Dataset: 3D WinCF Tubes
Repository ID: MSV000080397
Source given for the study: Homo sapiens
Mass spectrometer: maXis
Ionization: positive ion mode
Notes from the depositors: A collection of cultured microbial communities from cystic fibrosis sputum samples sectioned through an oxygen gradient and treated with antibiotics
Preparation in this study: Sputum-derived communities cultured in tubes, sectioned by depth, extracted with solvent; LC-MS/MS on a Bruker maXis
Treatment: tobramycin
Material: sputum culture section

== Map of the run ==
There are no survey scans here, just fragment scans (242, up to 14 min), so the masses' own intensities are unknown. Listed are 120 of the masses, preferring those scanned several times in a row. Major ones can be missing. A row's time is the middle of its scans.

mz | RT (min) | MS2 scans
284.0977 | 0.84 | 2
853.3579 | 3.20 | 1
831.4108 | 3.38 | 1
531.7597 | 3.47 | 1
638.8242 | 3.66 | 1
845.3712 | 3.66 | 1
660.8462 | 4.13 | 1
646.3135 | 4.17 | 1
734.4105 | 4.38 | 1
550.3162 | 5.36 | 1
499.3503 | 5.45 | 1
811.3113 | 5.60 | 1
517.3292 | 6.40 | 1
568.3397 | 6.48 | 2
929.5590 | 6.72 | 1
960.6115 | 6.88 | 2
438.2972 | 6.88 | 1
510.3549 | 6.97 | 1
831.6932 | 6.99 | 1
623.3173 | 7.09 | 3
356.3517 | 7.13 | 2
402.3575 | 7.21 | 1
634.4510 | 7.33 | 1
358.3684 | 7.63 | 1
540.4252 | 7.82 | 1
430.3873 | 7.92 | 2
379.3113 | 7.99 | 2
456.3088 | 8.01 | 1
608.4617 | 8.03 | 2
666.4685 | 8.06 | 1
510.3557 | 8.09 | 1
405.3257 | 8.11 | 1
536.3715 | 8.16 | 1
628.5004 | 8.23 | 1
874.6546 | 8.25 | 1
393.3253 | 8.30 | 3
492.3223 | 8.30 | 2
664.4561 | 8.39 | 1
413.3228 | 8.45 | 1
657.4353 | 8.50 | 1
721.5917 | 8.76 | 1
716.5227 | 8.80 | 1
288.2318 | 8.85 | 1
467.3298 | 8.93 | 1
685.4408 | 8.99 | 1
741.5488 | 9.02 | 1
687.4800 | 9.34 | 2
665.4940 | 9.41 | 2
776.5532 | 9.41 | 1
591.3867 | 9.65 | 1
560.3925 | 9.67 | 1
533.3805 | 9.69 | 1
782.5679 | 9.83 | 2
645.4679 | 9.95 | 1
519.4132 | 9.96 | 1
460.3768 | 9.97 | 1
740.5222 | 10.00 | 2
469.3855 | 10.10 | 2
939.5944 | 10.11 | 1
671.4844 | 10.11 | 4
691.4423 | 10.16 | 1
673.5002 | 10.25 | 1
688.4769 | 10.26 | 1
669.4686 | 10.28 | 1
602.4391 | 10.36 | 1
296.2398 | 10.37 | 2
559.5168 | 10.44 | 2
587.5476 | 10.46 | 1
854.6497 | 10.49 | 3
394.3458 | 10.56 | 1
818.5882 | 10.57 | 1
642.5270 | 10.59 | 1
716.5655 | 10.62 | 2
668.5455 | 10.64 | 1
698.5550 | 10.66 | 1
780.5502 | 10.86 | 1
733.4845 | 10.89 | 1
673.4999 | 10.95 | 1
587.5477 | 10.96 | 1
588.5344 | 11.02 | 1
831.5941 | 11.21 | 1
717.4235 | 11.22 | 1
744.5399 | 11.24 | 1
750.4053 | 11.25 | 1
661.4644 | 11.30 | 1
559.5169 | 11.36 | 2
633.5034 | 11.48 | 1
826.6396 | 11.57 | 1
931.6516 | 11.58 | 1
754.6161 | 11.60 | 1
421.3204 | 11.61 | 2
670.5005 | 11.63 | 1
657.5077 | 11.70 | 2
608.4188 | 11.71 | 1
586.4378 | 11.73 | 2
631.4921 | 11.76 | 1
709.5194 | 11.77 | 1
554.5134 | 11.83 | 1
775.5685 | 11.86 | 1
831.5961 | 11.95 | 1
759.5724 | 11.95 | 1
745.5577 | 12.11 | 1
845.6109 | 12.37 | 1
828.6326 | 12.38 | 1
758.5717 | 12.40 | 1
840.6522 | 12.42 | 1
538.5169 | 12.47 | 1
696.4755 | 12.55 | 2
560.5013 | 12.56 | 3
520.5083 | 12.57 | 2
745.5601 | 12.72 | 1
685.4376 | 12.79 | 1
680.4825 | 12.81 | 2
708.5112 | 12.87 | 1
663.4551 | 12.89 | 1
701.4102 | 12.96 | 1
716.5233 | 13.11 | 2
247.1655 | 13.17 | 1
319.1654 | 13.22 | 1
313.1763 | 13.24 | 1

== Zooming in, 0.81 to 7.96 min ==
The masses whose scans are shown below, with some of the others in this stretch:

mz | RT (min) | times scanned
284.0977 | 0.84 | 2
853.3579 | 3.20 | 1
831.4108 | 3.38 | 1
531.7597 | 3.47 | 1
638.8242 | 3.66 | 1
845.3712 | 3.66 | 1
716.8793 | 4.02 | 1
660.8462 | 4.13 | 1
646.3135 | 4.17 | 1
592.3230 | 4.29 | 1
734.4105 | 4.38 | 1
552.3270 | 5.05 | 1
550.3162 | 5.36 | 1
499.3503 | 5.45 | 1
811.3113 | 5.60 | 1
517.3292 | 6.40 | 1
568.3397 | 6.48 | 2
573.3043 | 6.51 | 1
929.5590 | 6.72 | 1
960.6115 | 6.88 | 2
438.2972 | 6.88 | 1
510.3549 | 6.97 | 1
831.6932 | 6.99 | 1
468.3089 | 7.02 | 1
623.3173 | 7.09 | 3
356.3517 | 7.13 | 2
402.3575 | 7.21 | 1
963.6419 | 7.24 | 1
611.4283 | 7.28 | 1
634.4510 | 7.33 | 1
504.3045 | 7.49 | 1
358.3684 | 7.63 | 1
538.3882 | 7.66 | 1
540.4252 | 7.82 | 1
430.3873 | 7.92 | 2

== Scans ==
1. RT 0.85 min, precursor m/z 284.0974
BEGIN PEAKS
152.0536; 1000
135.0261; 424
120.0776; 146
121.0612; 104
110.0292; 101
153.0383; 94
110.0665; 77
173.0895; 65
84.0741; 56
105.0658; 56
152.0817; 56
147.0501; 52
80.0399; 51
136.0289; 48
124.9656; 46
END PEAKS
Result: Likely formula C10H13N5O5 ([M+H]+, ion C10H14N5O5+). Class: Purine nucleosides.
Peaks: 152.0817 C7H10N3O+; 121.0612 C3H9N2O3+; 105.0658 C3H9N2O2+

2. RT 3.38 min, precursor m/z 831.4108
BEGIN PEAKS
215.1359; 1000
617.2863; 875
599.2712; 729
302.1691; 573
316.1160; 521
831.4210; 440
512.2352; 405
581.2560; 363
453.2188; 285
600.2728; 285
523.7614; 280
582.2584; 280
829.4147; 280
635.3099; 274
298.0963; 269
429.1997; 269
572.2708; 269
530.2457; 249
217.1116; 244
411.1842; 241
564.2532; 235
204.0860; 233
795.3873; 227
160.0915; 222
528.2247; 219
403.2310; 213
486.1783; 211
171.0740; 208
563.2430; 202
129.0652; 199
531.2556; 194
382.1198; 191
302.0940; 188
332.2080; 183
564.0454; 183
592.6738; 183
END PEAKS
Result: Losses from the precursor: 2 H2O to 795.3873. Formula: undetermined. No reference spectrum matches.

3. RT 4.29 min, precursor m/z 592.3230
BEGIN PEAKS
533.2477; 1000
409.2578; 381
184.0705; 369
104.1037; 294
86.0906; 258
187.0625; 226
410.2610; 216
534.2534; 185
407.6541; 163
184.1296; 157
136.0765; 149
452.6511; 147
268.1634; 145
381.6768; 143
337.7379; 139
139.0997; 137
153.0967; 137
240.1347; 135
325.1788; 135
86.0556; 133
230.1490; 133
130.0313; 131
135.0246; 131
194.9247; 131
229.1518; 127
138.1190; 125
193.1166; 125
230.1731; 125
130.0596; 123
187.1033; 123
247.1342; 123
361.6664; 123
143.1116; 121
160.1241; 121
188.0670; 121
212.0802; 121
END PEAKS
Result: Ion formula probably C28H51NO10P+.

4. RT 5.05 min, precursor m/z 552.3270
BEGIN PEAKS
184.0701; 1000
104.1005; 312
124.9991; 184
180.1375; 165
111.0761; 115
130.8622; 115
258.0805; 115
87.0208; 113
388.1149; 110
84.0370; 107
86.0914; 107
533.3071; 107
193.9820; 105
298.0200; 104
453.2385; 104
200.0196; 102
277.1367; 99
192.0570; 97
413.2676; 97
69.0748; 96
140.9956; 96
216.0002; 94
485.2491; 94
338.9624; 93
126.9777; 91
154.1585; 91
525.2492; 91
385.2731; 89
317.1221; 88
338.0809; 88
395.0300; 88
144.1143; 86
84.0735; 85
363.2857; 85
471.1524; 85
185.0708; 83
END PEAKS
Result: By mass alone: 154.1585 C10H20N+. Formula: undetermined. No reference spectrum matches.

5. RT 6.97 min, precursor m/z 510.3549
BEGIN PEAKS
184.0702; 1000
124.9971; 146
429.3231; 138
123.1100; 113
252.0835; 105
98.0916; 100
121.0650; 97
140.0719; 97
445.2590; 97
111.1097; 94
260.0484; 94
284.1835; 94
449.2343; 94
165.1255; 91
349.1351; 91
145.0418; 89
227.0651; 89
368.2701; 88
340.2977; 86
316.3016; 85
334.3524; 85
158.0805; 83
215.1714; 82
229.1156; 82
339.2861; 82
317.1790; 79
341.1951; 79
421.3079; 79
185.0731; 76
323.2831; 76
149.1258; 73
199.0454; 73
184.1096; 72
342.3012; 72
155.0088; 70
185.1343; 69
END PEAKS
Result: Ion formula probably C25H53NO7P+.

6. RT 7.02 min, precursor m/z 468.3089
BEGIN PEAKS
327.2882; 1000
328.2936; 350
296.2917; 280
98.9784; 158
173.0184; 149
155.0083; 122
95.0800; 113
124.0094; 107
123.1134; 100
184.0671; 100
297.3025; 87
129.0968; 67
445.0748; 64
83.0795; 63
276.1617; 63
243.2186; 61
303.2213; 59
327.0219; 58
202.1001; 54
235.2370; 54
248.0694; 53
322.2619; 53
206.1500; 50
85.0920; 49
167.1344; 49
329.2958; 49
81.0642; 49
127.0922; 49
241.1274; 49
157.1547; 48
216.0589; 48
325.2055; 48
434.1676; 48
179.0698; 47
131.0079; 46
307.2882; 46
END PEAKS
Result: LPE 17:0, C22H46NO7P, [M+H]+; lysophosphatidylethanolamine by its class-specific fragments.
Peaks: 327.2882 C20H39O3+; 296.2917 C19H38NO+; 179.0698 C10H11O3+

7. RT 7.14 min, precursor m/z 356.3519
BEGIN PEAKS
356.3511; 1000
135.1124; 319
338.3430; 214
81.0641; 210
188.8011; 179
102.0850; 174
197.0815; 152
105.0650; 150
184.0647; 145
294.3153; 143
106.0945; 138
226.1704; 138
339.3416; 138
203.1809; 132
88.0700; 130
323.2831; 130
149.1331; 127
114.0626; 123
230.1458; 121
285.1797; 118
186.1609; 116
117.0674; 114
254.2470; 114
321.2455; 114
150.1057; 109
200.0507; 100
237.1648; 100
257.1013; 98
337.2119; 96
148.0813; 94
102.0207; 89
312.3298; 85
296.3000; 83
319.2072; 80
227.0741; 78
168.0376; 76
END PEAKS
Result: Ion formula probably C22H46NO2+. Some main peaks are unassigned, so the spectrum may be mixed.

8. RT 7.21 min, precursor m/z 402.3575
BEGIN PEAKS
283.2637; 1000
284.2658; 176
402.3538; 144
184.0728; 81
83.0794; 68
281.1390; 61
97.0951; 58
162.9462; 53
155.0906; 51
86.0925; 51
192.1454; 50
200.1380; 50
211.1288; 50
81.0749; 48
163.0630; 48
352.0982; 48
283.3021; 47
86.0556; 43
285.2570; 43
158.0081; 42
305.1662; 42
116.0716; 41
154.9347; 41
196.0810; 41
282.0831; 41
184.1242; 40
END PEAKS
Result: Ion formula probably C23H48NO4+.
Peaks: 402.3538 precursor; 285.2570 C21H33+; 283.2637 C18H35O2+; 116.0716 C5H10NO2+

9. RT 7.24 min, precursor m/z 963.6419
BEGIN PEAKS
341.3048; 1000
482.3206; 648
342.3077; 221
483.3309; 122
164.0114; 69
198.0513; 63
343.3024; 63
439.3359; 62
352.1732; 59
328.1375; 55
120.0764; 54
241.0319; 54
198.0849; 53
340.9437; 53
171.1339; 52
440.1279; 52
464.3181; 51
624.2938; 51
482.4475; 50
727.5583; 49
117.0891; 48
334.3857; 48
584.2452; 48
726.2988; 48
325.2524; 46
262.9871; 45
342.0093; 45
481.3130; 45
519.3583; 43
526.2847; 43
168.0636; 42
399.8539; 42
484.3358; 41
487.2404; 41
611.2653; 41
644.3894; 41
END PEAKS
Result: Ion formula probably C46H97N2O14P2+. This scan alone may not settle the call.
Peaks: 624.2938 C24H52NO13P2+; 611.2653 C22H49N2O13P2+; 352.1732 C18H26NO6+; 198.0513 C5H13NO5P+; 168.0636 C8H10NO3+

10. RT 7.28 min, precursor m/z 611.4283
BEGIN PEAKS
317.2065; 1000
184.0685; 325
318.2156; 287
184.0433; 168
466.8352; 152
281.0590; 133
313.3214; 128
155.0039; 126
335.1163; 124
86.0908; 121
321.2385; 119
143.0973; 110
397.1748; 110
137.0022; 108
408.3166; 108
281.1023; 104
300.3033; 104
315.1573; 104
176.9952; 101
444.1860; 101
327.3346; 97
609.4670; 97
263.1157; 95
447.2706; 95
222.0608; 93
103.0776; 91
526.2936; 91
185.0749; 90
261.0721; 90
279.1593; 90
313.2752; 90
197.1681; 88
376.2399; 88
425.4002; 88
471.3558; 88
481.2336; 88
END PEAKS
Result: Ion formula probably C36H60NaO6+. This scan alone may not settle the call.
Peaks: 425.4002 C27H53O3+; 317.2065 C18H30NaO3+; 313.2752 C19H37O3+; 281.1023 C14H17O6+; 279.1593 C16H23O4+; 261.0721 C12H14NaO5+

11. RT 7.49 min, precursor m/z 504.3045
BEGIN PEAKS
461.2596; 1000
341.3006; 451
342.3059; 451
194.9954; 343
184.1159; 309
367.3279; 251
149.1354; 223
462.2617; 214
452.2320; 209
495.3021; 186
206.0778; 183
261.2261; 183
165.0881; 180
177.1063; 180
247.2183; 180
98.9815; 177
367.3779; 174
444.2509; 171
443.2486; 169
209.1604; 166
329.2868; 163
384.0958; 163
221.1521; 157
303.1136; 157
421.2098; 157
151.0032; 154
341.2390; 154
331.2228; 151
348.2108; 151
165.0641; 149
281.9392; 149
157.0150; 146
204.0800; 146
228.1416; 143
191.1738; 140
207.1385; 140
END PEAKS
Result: A weak lead: LPE 18:0, C23H48NO7P, [M+Na]+.

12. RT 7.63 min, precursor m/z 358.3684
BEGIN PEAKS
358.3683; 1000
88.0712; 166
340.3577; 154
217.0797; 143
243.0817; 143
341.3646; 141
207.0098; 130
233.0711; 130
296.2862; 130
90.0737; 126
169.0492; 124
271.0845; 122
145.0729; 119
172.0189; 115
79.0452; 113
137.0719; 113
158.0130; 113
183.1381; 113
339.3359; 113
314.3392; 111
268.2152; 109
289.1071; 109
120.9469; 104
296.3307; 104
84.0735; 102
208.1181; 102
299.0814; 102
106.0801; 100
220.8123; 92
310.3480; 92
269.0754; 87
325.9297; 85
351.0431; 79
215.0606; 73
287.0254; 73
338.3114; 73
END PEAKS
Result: Ion formula probably C22H48NO2+. Some main peaks are unassigned, so the spectrum may be mixed.

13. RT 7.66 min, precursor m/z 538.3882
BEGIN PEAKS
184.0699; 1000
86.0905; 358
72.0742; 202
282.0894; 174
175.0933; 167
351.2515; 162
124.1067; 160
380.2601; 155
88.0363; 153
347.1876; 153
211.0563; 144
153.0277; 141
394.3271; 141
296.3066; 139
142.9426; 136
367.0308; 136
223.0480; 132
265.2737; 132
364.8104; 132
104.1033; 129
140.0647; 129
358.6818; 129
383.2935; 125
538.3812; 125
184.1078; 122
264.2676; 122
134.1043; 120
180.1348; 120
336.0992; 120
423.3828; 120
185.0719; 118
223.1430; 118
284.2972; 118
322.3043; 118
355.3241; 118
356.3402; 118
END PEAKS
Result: Ion formula probably C27H57NO7P+.

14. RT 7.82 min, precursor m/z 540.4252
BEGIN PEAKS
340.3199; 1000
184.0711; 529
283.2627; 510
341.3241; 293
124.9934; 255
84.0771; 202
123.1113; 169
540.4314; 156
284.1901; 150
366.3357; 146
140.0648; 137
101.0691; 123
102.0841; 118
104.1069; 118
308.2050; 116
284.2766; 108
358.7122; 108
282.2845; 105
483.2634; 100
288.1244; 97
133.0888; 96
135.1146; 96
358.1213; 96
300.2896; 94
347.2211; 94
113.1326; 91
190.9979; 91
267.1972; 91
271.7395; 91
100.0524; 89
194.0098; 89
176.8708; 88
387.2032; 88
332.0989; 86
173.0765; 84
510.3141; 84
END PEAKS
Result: By mass alone: 113.1326 C8H17+, 104.1069 C5H14NO+. Formula: undetermined. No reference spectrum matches.

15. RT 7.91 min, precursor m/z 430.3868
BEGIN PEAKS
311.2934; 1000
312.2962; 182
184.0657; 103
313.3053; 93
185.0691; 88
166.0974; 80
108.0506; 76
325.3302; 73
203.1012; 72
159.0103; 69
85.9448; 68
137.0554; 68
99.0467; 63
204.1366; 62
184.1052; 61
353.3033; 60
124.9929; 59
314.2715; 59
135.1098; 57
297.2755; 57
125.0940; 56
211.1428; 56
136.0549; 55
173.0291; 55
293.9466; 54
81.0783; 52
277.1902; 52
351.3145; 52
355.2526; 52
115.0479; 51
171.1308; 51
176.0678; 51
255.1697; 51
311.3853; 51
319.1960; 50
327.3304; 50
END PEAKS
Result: Ion formula probably C25H52NO4+. This scan alone may not settle the call.
Peaks: 353.3033 C22H41O3+; 311.2934 C20H39O2+; 297.2755 C19H37O2+

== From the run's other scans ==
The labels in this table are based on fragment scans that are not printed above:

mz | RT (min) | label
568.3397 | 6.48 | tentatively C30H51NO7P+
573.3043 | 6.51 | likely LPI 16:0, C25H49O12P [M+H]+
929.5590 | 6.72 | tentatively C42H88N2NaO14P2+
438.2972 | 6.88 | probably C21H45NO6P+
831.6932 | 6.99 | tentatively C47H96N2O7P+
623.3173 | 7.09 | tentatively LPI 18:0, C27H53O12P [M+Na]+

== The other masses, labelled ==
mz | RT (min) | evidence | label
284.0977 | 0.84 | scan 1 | probably C10H13N5O5 [M+H]+
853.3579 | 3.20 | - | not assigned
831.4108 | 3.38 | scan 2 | not assigned
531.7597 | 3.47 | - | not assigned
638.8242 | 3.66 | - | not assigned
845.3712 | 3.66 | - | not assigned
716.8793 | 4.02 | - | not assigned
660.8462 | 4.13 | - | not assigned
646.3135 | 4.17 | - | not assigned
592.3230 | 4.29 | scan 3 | tentatively C28H51NO10P+
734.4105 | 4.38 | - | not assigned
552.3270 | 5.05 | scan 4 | not assigned
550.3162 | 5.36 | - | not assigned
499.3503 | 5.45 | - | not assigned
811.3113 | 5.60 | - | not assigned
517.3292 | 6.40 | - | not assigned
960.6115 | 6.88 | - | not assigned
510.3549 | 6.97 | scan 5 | tentatively C25H53NO7P+
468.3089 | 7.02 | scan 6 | LPE 17:0, C22H46NO7P [M+H]+
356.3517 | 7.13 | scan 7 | tentatively C22H46NO2+ (the spectrum may be mixed)
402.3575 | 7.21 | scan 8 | tentatively C23H48NO4+
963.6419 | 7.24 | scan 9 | tentatively C46H97N2O14P2+
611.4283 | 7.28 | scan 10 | tentatively C36H60NaO6+
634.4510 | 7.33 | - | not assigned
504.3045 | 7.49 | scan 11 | tentatively LPE 18:0, C23H48NO7P [M+Na]+
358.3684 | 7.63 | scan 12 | tentatively C22H48NO2+ (the spectrum may be mixed)
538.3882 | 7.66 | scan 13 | tentatively C27H57NO7P+
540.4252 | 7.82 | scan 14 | not assigned
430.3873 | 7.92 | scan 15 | tentatively C25H52NO4+